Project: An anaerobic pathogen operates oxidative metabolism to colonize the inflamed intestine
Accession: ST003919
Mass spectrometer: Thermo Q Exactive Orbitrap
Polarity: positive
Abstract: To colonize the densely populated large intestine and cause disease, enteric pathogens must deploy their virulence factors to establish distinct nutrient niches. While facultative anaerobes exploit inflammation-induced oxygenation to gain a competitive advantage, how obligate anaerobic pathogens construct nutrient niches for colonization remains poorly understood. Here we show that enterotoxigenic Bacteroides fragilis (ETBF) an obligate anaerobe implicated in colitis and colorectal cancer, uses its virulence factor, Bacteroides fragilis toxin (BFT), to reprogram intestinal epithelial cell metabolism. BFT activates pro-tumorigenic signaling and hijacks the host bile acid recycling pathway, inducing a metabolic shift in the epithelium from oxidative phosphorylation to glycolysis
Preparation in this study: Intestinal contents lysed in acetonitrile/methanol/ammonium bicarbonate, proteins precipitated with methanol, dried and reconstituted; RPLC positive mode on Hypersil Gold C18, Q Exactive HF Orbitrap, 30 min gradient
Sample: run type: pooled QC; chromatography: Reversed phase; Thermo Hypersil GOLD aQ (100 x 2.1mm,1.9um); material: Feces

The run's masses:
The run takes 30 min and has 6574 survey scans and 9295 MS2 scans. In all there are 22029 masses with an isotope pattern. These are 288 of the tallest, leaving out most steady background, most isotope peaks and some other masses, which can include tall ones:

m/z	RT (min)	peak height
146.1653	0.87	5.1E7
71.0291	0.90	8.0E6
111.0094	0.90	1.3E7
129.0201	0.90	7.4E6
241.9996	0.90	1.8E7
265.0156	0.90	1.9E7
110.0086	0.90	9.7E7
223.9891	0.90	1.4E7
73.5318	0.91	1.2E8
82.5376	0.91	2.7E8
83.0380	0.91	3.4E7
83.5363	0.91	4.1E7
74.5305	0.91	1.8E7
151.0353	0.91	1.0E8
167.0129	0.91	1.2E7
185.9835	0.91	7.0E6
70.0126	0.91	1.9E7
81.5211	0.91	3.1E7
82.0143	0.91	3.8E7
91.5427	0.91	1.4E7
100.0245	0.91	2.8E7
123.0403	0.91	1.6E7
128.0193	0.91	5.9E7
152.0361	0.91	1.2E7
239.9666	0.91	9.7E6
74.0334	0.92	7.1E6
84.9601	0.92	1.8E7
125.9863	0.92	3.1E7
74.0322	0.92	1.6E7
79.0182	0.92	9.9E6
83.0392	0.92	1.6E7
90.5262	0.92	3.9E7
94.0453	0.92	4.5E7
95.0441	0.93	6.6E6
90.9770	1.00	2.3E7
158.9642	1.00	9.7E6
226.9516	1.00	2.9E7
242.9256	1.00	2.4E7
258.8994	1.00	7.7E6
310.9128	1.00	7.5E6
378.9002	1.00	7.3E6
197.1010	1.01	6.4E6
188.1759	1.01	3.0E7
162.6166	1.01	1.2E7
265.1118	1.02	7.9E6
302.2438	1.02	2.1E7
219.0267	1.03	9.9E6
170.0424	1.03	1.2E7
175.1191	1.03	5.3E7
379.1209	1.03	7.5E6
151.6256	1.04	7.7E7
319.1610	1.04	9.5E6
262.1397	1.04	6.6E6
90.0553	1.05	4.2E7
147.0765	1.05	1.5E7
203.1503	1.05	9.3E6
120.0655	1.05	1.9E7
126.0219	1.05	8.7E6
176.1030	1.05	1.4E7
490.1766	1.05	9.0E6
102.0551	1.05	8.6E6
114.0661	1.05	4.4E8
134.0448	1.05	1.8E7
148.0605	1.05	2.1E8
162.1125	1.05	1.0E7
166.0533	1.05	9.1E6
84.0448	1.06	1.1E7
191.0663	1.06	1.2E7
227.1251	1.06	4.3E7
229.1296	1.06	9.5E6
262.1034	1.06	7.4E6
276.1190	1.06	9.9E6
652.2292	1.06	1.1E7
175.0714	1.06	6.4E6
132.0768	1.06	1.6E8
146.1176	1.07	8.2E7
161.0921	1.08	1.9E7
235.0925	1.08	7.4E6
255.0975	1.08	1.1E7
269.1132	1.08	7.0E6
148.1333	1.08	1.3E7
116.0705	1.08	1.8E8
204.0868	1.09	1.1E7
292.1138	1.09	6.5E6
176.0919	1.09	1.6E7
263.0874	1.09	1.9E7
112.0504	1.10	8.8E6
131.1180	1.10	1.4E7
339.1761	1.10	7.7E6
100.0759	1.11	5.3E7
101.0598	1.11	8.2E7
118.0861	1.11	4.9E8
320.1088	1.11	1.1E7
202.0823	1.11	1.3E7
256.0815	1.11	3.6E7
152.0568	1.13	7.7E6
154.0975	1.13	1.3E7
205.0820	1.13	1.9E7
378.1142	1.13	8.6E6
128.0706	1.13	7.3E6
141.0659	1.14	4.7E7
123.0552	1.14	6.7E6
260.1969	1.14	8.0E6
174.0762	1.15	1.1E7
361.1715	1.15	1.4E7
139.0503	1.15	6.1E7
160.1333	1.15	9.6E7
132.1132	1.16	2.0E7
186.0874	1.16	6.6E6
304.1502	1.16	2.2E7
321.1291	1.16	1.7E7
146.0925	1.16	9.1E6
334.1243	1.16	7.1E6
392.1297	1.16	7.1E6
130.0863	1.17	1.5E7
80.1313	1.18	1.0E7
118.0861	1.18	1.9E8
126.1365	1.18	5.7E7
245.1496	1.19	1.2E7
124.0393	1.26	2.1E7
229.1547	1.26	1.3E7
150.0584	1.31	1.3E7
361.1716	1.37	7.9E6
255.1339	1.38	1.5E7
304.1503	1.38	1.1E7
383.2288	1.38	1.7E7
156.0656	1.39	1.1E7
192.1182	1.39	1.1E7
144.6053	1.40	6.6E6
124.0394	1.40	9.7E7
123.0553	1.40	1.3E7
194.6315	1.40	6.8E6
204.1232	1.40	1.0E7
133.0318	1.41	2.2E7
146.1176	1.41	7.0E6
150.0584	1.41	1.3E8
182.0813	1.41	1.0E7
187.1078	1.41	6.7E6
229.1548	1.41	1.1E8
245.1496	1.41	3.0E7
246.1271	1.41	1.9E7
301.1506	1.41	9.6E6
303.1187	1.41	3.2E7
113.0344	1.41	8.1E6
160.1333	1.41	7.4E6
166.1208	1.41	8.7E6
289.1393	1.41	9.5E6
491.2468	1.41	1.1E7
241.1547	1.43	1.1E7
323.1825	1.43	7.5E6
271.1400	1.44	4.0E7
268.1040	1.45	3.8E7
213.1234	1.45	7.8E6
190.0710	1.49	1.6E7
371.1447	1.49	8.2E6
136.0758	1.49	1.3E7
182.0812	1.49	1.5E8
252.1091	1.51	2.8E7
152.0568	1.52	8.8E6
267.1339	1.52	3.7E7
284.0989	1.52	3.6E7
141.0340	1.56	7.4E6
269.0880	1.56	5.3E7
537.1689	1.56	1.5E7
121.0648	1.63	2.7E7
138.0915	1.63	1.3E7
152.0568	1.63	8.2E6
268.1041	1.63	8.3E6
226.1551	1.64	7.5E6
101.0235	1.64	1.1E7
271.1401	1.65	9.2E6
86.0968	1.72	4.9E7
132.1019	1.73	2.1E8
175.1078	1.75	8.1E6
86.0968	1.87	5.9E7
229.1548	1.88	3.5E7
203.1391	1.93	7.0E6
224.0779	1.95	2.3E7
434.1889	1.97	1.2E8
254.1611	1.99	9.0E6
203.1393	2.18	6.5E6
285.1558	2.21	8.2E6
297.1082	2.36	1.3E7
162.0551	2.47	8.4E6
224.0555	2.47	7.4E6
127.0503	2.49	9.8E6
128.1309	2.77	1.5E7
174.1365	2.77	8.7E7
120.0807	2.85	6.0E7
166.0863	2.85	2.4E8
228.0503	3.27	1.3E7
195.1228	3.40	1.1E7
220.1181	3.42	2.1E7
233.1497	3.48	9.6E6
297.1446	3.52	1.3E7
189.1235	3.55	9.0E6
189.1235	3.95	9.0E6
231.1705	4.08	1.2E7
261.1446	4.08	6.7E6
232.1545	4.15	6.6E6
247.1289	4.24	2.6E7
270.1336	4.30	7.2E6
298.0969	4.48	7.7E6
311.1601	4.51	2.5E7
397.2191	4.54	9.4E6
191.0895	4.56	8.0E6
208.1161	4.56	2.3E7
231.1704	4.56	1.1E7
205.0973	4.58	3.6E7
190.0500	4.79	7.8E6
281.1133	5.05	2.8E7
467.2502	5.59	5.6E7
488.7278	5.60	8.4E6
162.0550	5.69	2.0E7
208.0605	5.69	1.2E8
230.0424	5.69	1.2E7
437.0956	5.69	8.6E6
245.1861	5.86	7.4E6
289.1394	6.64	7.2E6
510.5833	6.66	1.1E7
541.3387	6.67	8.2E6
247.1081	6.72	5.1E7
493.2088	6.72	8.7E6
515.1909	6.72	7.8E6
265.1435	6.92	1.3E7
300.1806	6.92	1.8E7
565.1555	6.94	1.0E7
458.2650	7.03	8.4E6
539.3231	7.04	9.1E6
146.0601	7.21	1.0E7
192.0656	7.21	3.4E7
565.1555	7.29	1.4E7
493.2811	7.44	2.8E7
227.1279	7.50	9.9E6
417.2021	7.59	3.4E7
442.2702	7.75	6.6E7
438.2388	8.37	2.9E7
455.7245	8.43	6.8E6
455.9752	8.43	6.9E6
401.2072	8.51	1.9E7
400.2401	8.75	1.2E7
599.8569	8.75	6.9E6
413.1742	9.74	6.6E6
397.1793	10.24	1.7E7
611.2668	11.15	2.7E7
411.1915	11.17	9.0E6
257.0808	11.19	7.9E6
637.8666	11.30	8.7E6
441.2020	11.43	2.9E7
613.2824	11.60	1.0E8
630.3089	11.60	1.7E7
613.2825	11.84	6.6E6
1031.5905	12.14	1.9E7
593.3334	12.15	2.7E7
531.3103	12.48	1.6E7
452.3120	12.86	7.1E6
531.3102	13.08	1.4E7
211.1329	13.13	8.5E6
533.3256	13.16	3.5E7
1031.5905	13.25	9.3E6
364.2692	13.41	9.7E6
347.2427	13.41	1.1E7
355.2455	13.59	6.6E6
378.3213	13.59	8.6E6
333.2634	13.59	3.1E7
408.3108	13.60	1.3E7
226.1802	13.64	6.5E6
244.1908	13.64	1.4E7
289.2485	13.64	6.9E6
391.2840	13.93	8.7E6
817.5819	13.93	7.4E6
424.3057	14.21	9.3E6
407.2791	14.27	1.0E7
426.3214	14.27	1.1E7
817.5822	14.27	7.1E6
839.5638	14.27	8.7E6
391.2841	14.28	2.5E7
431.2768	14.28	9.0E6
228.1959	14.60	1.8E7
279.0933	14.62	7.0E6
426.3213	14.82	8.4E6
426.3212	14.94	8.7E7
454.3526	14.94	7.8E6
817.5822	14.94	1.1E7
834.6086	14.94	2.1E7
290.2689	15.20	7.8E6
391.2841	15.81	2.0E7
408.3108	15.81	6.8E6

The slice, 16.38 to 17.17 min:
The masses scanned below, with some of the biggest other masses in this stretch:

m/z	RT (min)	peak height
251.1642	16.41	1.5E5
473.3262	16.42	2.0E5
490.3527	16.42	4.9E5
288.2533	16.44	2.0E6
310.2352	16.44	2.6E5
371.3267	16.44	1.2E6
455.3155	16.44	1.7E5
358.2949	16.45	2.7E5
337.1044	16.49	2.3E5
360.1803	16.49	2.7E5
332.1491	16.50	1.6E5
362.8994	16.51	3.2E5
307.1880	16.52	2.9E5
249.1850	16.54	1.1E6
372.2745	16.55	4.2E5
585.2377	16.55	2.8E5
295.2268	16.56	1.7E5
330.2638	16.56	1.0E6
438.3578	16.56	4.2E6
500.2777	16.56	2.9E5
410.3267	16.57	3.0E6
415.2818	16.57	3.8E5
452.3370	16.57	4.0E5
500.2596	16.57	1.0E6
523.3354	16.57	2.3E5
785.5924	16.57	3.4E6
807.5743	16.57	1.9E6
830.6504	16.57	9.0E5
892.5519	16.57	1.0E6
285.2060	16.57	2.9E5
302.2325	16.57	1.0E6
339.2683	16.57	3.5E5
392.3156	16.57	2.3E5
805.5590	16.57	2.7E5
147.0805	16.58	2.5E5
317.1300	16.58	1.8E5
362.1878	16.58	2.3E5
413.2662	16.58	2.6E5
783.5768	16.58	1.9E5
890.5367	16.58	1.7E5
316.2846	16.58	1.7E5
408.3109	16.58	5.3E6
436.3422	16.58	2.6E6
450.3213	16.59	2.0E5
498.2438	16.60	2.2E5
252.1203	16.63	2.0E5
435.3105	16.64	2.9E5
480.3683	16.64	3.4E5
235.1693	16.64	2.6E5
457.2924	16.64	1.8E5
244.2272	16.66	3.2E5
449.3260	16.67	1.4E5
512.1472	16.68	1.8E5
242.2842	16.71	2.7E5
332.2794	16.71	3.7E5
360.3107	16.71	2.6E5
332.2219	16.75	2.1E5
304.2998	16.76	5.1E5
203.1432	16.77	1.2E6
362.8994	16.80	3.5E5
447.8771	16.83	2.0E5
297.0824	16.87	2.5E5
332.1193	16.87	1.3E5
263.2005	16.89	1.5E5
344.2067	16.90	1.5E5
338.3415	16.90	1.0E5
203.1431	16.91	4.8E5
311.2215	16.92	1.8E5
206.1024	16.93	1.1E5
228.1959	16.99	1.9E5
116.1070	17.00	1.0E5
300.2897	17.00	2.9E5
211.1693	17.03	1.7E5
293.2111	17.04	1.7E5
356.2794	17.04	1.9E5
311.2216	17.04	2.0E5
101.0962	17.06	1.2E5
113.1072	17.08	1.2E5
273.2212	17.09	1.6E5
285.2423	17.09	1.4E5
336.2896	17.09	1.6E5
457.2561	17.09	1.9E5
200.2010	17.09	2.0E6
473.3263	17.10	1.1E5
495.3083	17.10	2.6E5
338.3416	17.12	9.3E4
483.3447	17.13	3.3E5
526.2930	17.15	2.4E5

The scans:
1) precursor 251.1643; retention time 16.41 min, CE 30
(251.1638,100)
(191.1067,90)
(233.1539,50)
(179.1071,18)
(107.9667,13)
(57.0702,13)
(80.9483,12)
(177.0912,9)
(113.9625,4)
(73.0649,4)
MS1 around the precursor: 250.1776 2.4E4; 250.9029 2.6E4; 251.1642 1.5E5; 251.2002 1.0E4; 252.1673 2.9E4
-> C15H23O3+; most likely C15H22O3 as [M+H]+. No structure assigned. Estimated probability 0.94.
Peaks:
- 251.1638: precursor
- 233.1539: C15H21O2+ loss of H2O
- 191.1067: C12H15O2+ loss of C3H8O
- 179.1071: C11H15O2+ loss of C4H8O
- 177.0912: C11H13O2+ loss of C4H10O
- 73.0649: C4H9O+
- 57.0702: C4H9+

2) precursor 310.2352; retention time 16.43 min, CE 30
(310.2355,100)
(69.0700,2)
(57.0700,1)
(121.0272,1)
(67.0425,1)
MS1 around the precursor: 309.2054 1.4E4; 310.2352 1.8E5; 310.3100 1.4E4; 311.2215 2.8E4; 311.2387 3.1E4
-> Lauryl diethanolamide, CCCCCCCCCCCC(=O)N(CCO)CCO or a close isomer (C16H33NO3, [M+Na]+). Estimated probability 0.92. Class: Fatty Acyls. Another ion of the same compound would help confirm this.
Peaks:
- 310.2355: precursor
- 69.0700: C5H9+
- 57.0700: C4H9+

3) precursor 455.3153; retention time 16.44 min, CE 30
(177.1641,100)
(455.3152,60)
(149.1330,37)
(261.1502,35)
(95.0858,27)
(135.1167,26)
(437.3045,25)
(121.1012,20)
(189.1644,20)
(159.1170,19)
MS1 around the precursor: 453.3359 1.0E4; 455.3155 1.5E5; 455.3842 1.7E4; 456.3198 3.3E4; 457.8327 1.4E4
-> Composition C29H43O4+; not identified further. Estimated probability 1.00.
Peaks:
- 455.3152: precursor
- 437.3045: C29H41O3+ loss of H2O
- 189.1644: C14H21+
- 177.1641: C13H21+
- 159.1170: C12H15+
- 149.1330: C11H17+
- 135.1167: C10H15+
- 121.1012: C9H13+
- 95.0858: C7H11+

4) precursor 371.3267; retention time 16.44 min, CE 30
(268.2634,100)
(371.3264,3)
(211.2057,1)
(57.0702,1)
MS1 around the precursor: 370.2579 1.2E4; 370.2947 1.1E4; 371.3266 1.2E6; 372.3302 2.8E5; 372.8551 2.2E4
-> Composition C21H43N2O3+; not identified further. Estimated probability 1.00. Class: Carboxylic acids and derivatives.
Peaks:
- 371.3264: precursor
- 268.2634: C17H34NO+

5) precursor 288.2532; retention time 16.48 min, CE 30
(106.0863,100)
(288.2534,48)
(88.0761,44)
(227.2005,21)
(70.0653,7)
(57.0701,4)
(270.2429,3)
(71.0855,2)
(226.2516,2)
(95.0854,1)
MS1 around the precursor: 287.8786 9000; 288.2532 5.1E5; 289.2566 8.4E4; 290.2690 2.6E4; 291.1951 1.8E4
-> Comes out with scan 2, and the two masses fit one molecule, C16H33NO3, as [M+Na]+ there and [M+H]+ here. Level 2: Lauryl diethanolamide | C16H33NO3 | [M+H]+ | CCCCCCCCCCCC(=O)N(CCO)CCO Chain, branch and double-bond positions are not determined. Belongs to Lipids and lipid-like molecules / Fatty Acyls.
Peaks:
- 288.2534: precursor
- 270.2429: C16H32NO2+ loss of H2O
- 227.2005: C14H27O2+ loss of C2H7NO
- 106.0863: C4H12NO2+
- 95.0854: C7H11+
- 88.0761: C4H10NO+
- 71.0855: C5H11+
- 70.0653: C4H8N+
- 57.0701: C4H9+

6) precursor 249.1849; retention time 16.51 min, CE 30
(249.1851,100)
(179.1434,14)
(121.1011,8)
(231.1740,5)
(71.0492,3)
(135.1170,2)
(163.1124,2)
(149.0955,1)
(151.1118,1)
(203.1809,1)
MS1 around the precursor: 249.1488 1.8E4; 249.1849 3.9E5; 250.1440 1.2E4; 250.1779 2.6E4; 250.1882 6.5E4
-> Composition C16H25O2+; not identified further. Estimated probability 0.99.
Peaks:
- 249.1851: precursor
- 231.1740: C16H23O+ loss of H2O
- 179.1434: C12H19O+ loss of C4H6O
- 163.1124: C11H15O+ loss of C5H10O
- 151.1118: C10H15O+ loss of C6H10O
- 149.0955: C10H13O+
- 135.1170: C10H15+
- 121.1011: C9H13+
- 71.0492: C4H7O+

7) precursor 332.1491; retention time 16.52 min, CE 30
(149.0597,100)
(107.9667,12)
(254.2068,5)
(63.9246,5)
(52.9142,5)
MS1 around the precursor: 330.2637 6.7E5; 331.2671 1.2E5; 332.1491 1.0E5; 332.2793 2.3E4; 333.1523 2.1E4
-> Composition C18H22NO5+; not identified further. Estimated probability 0.92.
Peaks:
- 149.0597: C9H9O2+

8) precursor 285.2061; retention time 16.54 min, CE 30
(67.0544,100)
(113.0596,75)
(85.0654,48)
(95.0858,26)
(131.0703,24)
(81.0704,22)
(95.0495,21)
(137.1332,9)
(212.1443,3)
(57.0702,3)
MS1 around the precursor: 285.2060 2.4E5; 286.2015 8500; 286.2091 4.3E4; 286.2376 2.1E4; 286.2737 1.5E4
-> Composition C16H29O4+; not identified further. Estimated probability 1.00.
Peaks:
- 137.1332: C10H17+
- 131.0703: C6H11O3+
- 113.0596: C6H9O2+
- 95.0858: C7H11+
- 95.0495: C6H7O+
- 85.0654: C5H9O+
- 81.0704: C6H9+
- 67.0544: C5H7+

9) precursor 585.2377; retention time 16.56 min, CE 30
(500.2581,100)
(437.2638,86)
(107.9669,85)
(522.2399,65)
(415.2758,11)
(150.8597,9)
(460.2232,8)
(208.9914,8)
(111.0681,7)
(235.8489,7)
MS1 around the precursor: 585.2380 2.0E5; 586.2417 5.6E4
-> Formula candidates: C35H35F2N2O2S+, score 0.53. The first would be C35H34F2N2O2S as [M+H]+. Assuming C35H35F2N2O2S+: fragment formulas: 500.2581 C35H34NO2+, 437.2638 C32H34F+. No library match.

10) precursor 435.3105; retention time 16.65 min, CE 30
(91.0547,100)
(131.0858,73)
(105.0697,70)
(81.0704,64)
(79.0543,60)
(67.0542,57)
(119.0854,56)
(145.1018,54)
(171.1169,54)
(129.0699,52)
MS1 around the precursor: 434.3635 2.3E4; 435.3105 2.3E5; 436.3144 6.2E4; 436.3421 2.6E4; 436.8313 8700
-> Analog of Cholic Acid, Methyl Ester (COC(=O)CCC(C)C1CCC2C3C(O)CC4CC(O)CCC4(C)C3CC(O)C12C); mass difference +12.0000, +C. Formula C26H42O5, [M+H]+. The link is tentative.
Peaks:
- 171.1169: C13H15+
- 145.1018: C11H13+
- 131.0858: C10H11+
- 129.0699: C10H9+
- 119.0854: C9H11+
- 105.0697: C8H9+
- 91.0547: C7H7+
- 81.0704: C6H9+
- 79.0543: C6H7+
- 67.0542: C5H7+

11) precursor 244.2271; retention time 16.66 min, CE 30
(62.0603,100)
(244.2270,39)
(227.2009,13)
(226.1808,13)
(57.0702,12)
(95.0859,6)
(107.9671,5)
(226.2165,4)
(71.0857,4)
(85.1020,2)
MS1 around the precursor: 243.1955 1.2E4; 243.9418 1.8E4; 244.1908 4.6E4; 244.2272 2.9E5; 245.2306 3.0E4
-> Neutral formula C14H29NO2 ([M+H]+); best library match N-lauroylethanolamine, SMILES CCCCCCCCCCCC(=O)NCCO. In shorthand, NAE 12:0. Chain, branch and double-bond positions are not determined. Compound class: Organonitrogen compounds.
Peaks:
- 244.2270: precursor
- 227.2009: C14H27O2+ loss of NH3
- 226.2165: C14H28NO+ loss of H2O
- 95.0859: C7H11+
- 71.0857: C5H11+
- 62.0603: C2H8NO+
- 57.0702: C4H9+

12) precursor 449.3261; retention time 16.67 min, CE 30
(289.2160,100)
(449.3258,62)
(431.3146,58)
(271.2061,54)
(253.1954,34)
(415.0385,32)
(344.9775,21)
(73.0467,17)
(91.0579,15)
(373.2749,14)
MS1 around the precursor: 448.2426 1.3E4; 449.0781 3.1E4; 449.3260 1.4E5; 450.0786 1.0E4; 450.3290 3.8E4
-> Composition C27H45O5+; not identified further.

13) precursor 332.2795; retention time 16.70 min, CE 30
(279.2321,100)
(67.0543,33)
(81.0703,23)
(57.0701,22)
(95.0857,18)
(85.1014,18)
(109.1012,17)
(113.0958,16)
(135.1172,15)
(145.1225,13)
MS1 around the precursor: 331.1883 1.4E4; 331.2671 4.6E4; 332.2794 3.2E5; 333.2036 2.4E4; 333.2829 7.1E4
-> Composition C18H38NO4+; not identified further. Estimated probability 0.98.
Peaks:
- 279.2321: C18H31O2+ loss of 2 H2O + NH3
- 145.1225: C8H17O2+
- 135.1172: C10H15+
- 113.0958: C7H13O+
- 109.1012: C8H13+
- 95.0857: C7H11+
- 85.1014: C6H13+
- 81.0703: C6H9+
- 67.0543: C5H7+
- 57.0701: C4H9+

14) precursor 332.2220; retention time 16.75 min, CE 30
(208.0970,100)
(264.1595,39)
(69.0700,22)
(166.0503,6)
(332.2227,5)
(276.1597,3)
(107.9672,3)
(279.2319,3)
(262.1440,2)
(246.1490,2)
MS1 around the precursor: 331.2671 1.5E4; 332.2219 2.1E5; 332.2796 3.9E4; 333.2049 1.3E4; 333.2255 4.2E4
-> Composition C20H30NO3+; not identified further. Estimated probability 0.99.
Peaks:
- 332.2227: precursor
- 264.1595: C15H22NO3+ loss of C5H8
- 208.0970: C11H14NO3+
- 166.0503: C8H8NO3+
- 69.0700: C5H9+

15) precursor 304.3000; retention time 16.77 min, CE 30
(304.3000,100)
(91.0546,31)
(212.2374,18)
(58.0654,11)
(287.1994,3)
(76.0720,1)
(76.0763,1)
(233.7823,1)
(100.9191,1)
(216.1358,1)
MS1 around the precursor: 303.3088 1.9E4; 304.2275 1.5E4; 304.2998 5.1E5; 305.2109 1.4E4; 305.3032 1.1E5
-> Composition C21H38N+; not identified further. Estimated probability 1.00. Class: Benzene and substituted derivatives.
Peaks:
- 304.3000: precursor
- 212.2374: C14H30N+ loss of C7H8
- 91.0546: C7H7+
- 58.0654: C3H8N+

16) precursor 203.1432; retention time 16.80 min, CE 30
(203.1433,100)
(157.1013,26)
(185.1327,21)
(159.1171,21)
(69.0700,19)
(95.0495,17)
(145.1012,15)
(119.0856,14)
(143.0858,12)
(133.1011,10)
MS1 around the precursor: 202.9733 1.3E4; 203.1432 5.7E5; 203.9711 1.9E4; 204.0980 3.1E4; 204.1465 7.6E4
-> Composition C14H19O+; not identified further. Estimated probability 1.00.
Peaks:
- 203.1433: precursor
- 185.1327: C14H17+ loss of H2O
- 159.1171: C12H15+ loss of C2H4O
- 157.1013: C12H13+ loss of C2H6O
- 145.1012: C11H13+ loss of C3H6O
- 143.0858: C11H11+ loss of C3H8O
- 133.1011: C10H13+ loss of C4H6O
- 119.0856: C9H11+ loss of C5H8O
- 95.0495: C6H7O+
- 69.0700: C5H9+

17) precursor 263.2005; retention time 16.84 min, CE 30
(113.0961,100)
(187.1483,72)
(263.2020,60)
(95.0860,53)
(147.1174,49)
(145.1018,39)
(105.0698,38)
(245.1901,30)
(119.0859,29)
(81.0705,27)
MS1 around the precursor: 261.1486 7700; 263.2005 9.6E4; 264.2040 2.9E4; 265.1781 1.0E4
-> Composition C17H27O2+; not identified further. Estimated probability 0.99.
Peaks:
- 263.2020: precursor
- 245.1901: C17H25O+ loss of H2O
- 187.1483: C14H19+ loss of C3H8O2
- 147.1174: C11H15+
- 145.1018: C11H13+
- 119.0859: C9H11+
- 113.0961: C7H13O+
- 105.0698: C8H9+
- 95.0860: C7H11+
- 81.0705: C6H9+

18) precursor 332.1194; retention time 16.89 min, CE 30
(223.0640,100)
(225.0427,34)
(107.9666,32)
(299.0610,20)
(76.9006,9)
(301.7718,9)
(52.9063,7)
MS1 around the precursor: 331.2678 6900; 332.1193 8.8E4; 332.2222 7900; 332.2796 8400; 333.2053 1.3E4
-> Likely siloxane background ion. Estimated probability 0.95.

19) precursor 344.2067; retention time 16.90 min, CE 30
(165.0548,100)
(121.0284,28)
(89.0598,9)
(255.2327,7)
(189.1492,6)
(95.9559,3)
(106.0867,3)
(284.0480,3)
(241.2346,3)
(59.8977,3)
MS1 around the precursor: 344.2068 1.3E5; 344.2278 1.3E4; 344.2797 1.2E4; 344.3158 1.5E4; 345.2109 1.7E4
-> C17H30NO6+; most likely C17H26O6 as [M+NH4]+. No structure assigned. Estimated probability 1.00. Class: Benzene and substituted derivatives.
Peaks:
- 189.1492: C10H21O3+
- 165.0548: C9H9O3+
- 121.0284: C7H5O2+
- 89.0598: C4H9O2+
Ranked candidates for C17H26O6 [M+NH4]+:
- CCCCOCCOCCOCCOC(=O)c1ccccc1O (in silico): 0.09
- CCCCOCCOCCOCCOC(=O)c1ccc(O)cc1 (in silico): 0.07
- other: 0.84

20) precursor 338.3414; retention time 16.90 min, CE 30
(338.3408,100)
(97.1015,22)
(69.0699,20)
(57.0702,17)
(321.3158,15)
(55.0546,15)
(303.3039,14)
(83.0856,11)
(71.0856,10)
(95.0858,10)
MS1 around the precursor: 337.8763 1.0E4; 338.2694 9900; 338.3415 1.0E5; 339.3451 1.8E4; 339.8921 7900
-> Composition C22H44NO+; not identified further. Estimated probability 1.00.
Peaks:
- 338.3408: precursor
- 321.3158: C22H41O+ loss of NH3
- 97.1015: C7H13+
- 95.0858: C7H11+
- 83.0856: C6H11+
- 71.0856: C5H11+
- 69.0699: C5H9+
- 57.0702: C4H9+
- 55.0546: C4H7+

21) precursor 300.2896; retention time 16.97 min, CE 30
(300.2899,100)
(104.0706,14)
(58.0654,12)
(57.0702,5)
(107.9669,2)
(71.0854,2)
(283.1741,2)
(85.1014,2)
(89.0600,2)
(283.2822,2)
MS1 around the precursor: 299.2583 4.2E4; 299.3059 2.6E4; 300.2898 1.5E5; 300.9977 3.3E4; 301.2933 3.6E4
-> Composition C18H38NO2+; not identified further. Estimated probability 1.00.
Peaks:
- 300.2899: precursor
- 104.0706: C4H10NO2+
- 85.1014: C6H13+
- 71.0854: C5H11+
- 58.0654: C3H8N+
- 57.0702: C4H9+
Ranked candidates:
- laurcetium, CCCCCCCCCCCC[N+](C)(C)CC(=O)OCC as [M]+: 0.06
- carboxymethyl-dimethyl-tetradecylazanium, CCCCCCCCCCCCCC[N+](C)(C)CC(=O)O as [M+H]+: 0.04
- other: 0.90

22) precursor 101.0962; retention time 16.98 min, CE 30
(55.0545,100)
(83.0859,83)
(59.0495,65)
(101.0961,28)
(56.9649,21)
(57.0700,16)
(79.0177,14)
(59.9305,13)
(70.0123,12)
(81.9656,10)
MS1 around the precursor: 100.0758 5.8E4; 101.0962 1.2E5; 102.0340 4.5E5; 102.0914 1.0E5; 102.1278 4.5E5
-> C6H13O+; most likely C6H12O as [M+H]+. No structure assigned. Estimated probability 0.90.
Peaks:
- 101.0961: precursor
- 83.0859: C6H11+ loss of H2O
- 59.0495: C3H7O+ loss of C3H6
- 57.0700: C4H9+ loss of C2H4O
- 55.0545: C4H7+ loss of C2H6O
Ranked candidates for C6H12O [M+H]+:
- Methyl isobutyl ketone, CC(=O)CC(C)C: 0.34
- 3-Hexen-1-ol, CCC=CCCO: 0.03
- Ethyl isopropyl ketone, CCC(=O)C(C)C: 0.03
- other: 0.60

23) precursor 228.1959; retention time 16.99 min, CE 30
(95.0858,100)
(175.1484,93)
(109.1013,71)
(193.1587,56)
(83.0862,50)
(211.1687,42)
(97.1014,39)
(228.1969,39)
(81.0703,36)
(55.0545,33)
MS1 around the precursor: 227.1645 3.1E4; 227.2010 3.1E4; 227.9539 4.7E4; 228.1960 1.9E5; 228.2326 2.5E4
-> Composition C13H26NO2+; not identified further. Estimated probability 1.00. Class: Fatty Acyls.
Peaks:
- 228.1969: precursor
- 211.1687: C13H23O2+ loss of NH3
- 193.1587: C13H21O+ loss of H2O + NH3
- 175.1484: C13H19+ loss of 2 H2O + NH3
- 109.1013: C8H13+
- 97.1014: C7H13+
- 95.0858: C7H11+
- 83.0862: C6H11+
- 81.0703: C6H9+
- 55.0545: C4H7+

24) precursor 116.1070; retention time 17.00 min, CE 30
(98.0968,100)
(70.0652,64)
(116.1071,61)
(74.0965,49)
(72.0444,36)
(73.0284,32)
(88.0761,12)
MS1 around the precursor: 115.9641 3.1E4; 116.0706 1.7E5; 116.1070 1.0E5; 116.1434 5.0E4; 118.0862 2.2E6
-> Composition C6H14NO+; not identified further. Estimated probability 1.00.
Peaks:
- 116.1071: precursor
- 98.0968: C6H12N+ loss of H2O
- 88.0761: C4H10NO+ loss of C2H4
- 74.0965: C4H12N+ loss of C2H2O
- 72.0444: C3H6NO+ loss of C3H8
- 70.0652: C4H8N+ loss of C2H6O

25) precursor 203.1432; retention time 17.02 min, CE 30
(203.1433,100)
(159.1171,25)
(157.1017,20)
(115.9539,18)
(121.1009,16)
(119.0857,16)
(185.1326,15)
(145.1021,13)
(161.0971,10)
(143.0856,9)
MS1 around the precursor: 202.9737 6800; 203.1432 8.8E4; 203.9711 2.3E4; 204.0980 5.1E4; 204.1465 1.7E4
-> Composition C14H19O+; not identified further. Estimated probability 0.98.
Peaks:
- 203.1433: precursor
- 185.1326: C14H17+ loss of H2O
- 161.0971: C11H13O+ loss of C3H6
- 159.1171: C12H15+ loss of C2H4O
- 157.1017: C12H13+ loss of C2H6O
- 145.1021: C11H13+ loss of C3H6O
- 143.0856: C11H11+ loss of C3H8O
- 121.1009: C9H13+ loss of C5H6O
- 119.0857: C9H11+ loss of C5H8O
Ranked candidates for C14H20O2 [M+H-H2O]+:
- CC(C=CC1=C(C)C(=O)CC1(C)C)=CCO: 0.09
- rosafluene, CC(C=CCO)=CC=CC=C(C)C=CCO: 0.05
- other: 0.86

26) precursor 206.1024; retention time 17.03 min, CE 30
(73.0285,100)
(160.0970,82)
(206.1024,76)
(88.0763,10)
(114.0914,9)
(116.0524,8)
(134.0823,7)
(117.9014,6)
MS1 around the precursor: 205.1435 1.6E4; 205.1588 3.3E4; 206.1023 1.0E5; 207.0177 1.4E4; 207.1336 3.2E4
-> C8H16NO5+; most likely C8H15NO5 as [M+H]+. No structure assigned. Estimated probability 0.89. Class: Carboxylic acids and derivatives.
Peaks:
- 206.1024: precursor
- 160.0970: C7H14NO3+ loss of CH2O2
- 114.0914: C6H12NO+ loss of C2H4O4
- 88.0763: C4H10NO+
- 73.0285: C3H5O2+
Ranked candidates for C8H15NO5 [M+H]+:
- O=COCCN(CCO)CCOC=O (in silico): 0.12
- other: 0.88

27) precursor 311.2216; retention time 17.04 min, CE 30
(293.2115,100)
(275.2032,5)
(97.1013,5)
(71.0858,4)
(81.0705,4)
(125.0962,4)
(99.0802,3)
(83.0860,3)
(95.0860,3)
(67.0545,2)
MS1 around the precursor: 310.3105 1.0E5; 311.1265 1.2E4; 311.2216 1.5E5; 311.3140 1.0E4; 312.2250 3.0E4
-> C18H31O4+; most likely C18H30O4 as [M+H]+. No structure assigned. Estimated probability 0.79. Class: Fatty Acyls.
Peaks:
- 293.2115: C18H29O3+ loss of H2O
- 97.1013: C7H13+
- 81.0705: C6H9+
- 71.0858: C5H11+

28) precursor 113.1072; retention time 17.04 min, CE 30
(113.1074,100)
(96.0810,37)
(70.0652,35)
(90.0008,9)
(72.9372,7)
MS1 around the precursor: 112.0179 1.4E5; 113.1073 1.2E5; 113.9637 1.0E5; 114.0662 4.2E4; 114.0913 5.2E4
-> Composition C6H13N2+; not identified further. Estimated probability 0.97.
Peaks:
- 113.1074: precursor
- 96.0810: C6H10N+ loss of NH3
- 70.0652: C4H8N+ loss of C2H5N

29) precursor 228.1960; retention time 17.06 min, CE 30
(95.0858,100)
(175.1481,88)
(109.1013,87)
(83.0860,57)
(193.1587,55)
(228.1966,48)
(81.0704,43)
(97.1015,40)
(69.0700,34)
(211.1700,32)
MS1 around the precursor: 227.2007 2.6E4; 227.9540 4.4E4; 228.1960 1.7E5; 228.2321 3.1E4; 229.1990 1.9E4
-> Composition C13H26NO2+; not identified further. Estimated probability 1.00.
Peaks:
- 228.1966: precursor
- 211.1700: C13H23O2+ loss of NH3
- 193.1587: C13H21O+ loss of H2O + NH3
- 175.1481: C13H19+ loss of 2 H2O + NH3
- 109.1013: C8H13+
- 97.1015: C7H13+
- 95.0858: C7H11+
- 83.0860: C6H11+
- 81.0704: C6H9+
- 69.0700: C5H9+

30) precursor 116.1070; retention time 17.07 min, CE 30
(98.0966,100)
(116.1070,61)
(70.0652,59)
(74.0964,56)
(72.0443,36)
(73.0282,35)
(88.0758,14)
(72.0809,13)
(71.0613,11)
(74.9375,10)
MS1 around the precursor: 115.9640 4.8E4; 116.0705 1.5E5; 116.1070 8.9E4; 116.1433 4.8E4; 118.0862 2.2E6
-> Composition C6H14NO+; not identified further. Estimated probability 1.00.
Peaks:
- 116.1070: precursor
- 98.0966: C6H12N+ loss of H2O
- 88.0758: C4H10NO+ loss of C2H4
- 74.0964: C4H12N+ loss of C2H2O
- 72.0809: C4H10N+ loss of C2H4O
- 72.0443: C3H6NO+ loss of C3H8
- 70.0652: C4H8N+ loss of C2H6O

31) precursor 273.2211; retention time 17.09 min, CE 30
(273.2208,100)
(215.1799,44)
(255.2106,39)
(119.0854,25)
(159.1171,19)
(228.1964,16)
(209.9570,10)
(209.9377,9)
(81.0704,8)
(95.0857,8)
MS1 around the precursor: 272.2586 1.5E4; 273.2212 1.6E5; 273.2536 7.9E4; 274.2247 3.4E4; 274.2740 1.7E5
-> Composition C19H29O+; not identified further. Estimated probability 1.00.
Peaks:
- 273.2208: precursor
- 255.2106: C19H27+ loss of H2O
- 215.1799: C16H23+ loss of C3H6O
- 159.1171: C12H15+
- 119.0854: C9H11+
- 95.0857: C7H11+
- 81.0704: C6H9+

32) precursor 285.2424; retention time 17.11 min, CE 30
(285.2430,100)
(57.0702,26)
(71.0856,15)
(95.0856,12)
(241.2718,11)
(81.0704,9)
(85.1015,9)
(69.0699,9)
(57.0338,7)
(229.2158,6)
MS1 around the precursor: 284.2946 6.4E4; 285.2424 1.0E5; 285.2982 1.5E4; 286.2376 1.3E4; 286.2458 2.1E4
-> Composition C17H33O3+; not identified further. Estimated probability 1.00. Class: Glycerolipids.
Peaks:
- 285.2430: precursor
- 229.2158: C14H29O2+ loss of C3H4O
- 95.0856: C7H11+
- 85.1015: C6H13+
- 81.0704: C6H9+
- 71.0856: C5H11+
- 69.0699: C5H9+
- 57.0702: C4H9+
- 57.0338: C3H5O+

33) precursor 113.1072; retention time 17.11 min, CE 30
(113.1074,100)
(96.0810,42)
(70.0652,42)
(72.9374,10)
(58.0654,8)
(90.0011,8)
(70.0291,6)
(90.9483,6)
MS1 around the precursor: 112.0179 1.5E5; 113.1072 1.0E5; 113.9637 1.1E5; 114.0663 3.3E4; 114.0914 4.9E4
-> C6H13N2+; most likely C6H12N2 as [M+H]+. No structure assigned. Estimated probability 0.92.
Peaks:
- 113.1074: precursor
- 96.0810: C6H10N+ loss of NH3
- 70.0652: C4H8N+ loss of C2H5N
- 58.0654: C3H8N+ loss of C3H5N

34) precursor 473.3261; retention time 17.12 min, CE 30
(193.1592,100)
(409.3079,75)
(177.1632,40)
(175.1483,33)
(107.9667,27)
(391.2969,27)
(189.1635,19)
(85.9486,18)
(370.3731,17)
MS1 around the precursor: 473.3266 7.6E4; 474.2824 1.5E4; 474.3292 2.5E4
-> Tentative composition C29H45O5+. Estimated probability 0.74.
Peaks:
- 193.1592: C13H21O+
- 189.1635: C14H21+
- 177.1632: C13H21+
- 175.1483: C13H19+

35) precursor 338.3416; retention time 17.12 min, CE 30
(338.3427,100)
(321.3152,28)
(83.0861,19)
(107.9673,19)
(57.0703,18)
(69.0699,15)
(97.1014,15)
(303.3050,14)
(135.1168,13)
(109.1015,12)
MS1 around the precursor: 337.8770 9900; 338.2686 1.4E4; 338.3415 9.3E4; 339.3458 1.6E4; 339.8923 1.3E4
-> Composition C22H44NO+; not identified further. Estimated probability 1.00. Class: Fatty Acyls.
Peaks:
- 338.3427: precursor
- 321.3152: C22H41O+ loss of NH3
- 303.3050: C22H39+ loss of H2O + NH3
- 135.1168: C10H15+
- 109.1015: C8H13+
- 97.1014: C7H13+
- 83.0861: C6H11+
- 69.0699: C5H9+
- 57.0703: C4H9+

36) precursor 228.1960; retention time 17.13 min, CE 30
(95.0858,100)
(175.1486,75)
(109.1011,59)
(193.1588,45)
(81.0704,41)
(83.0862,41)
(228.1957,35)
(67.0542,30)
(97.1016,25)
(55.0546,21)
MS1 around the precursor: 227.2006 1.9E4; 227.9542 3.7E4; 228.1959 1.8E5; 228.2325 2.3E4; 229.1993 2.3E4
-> Composition C13H26NO2+; not identified further. Estimated probability 1.00.
Peaks:
- 228.1957: precursor
- 193.1588: C13H21O+ loss of H2O + NH3
- 175.1486: C13H19+ loss of 2 H2O + NH3
- 109.1011: C8H13+
- 97.1016: C7H13+
- 95.0858: C7H11+
- 83.0862: C6H11+
- 81.0704: C6H9+
- 67.0542: C5H7+
- 55.0546: C4H7+

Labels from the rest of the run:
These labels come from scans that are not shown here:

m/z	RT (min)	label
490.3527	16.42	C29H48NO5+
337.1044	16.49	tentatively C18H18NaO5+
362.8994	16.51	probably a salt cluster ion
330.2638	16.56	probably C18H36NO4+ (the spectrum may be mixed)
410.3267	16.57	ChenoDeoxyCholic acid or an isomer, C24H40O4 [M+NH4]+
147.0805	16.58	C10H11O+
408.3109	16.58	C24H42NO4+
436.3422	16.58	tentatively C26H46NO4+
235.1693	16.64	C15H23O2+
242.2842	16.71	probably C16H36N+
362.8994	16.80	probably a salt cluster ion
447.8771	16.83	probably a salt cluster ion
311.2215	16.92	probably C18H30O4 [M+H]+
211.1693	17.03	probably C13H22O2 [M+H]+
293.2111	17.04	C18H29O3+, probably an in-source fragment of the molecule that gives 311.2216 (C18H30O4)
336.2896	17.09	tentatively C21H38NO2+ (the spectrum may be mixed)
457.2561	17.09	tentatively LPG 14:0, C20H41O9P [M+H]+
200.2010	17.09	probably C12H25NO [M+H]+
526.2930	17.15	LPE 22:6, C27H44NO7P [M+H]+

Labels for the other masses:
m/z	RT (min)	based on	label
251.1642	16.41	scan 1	probably C15H22O3 [M+H]+
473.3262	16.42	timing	probably [M+H]+ of the molecule that gives 490.3527 (C29H44O5)
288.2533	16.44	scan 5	putatively Lauryl diethanolamide or an isomer, C16H33NO3 [M+H]+, usually a lab contaminant
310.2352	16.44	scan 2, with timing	probably [M+Na]+ of the molecule that gives 288.2533 (putatively Lauryl diethanolamide or an isomer), usually a lab contaminant
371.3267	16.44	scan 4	C21H43N2O3+
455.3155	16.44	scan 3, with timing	probably [M+H-H2O]+ of the molecule that gives 490.3527 (C29H44O5)
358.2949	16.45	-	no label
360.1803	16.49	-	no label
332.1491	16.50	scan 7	C18H22NO5+
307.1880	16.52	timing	probably [M+Na]+ of the molecule that gives 285.2060 (C16H28O4)
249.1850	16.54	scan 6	C16H25O2+
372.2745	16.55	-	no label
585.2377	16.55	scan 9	no label
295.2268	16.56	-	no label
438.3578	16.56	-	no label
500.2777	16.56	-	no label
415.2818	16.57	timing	probably [M+Na]+ of the molecule that gives 410.3267 (ChenoDeoxyCholic acid or an isomer)
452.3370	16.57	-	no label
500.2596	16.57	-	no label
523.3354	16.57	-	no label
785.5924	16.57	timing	probably [2M+H]+ of the molecule that gives 410.3267 (ChenoDeoxyCholic acid or an isomer)
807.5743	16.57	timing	probably [2M+Na]+ of the molecule that gives 410.3267 (ChenoDeoxyCholic acid or an isomer)
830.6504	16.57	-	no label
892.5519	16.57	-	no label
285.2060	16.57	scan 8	C16H29O4+, which with 307.1880 and 302.2325 fits [M+H]+ of C16H28O4
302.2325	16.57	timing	probably [M+NH4]+ of the molecule that gives 285.2060 (C16H28O4)
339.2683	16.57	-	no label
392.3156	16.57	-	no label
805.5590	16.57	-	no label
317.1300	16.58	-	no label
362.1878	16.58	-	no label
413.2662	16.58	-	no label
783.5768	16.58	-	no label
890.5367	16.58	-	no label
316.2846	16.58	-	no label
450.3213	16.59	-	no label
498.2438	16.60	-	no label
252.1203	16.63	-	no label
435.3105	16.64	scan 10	probably C26H42O5 [M+H]+
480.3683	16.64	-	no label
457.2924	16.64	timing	probably [M+Na]+ of the molecule that gives 435.3105 (C26H42O5)
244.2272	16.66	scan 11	putatively N-lauroylethanolamine or an isomer, C14H29NO2 [M+H]+
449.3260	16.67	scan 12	probably C27H45O5+
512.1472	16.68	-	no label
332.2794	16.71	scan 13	C18H38NO4+
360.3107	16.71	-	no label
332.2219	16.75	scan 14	C20H30NO3+
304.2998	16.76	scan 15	C21H38N+
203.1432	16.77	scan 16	C14H19O+
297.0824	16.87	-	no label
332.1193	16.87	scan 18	probably a siloxane background ion
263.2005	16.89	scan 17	C17H27O2+
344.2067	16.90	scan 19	probably C17H26O6 [M+NH4]+
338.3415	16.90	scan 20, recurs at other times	C22H44NO+ (perhaps background, or a peak's tail)
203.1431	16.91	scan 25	C14H19O+
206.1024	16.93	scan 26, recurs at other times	probably C8H15NO5 [M+H]+ (perhaps background, or a peak's tail)
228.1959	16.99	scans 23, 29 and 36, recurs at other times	C13H26NO2+ (perhaps background, or a peak's tail)
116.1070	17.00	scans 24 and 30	C6H14NO+
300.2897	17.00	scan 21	C18H38NO2+
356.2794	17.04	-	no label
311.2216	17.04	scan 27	probably C18H30O4 [M+H]+
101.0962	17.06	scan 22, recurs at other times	probably C6H12O [M+H]+ (perhaps background, or a peak's tail)
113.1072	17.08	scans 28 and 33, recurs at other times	probably C6H12N2 [M+H]+ (perhaps background, or a peak's tail)
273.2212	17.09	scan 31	C19H29O+
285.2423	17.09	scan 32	C17H33O3+
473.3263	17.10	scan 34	tentatively C29H45O5+
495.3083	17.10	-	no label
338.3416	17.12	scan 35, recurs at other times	C22H44NO+ (perhaps background, or a peak's tail)
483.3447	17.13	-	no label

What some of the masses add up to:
- At 16.42 min, 3 masses probably come from one molecule, C29H44O5: 490.3527 [M+NH4]+, 473.3262 [M+H]+ and 455.3155 [M+H-H2O]+.
- At 16.44 min, 2 masses probably come from one molecule, putatively Lauryl diethanolamide or an isomer (C16H33NO3), usually a lab contaminant: 288.2533 [M+H]+ and 310.2352 [M+Na]+.
- At 16.57 min, 4 masses probably come from one molecule, ChenoDeoxyCholic acid or an isomer (C24H40O4): 410.3267 [M+NH4]+, 415.2818 [M+Na]+, 785.5924 [2M+H]+ and 807.5743 [2M+Na]+.
- At 16.57 min, 3 masses probably come from one molecule, C16H28O4: 285.2060 [M+H]+, 307.1880 [M+Na]+ and 302.2325 [M+NH4]+.
- At 16.64 min, 2 masses probably come from one molecule, C26H42O5: 435.3105 [M+H]+ and 457.2924 [M+Na]+.
- At 17.04 min, 2 masses probably come from one molecule, C18H30O4: 311.2216 [M+H]+ and 293.2111 fragment.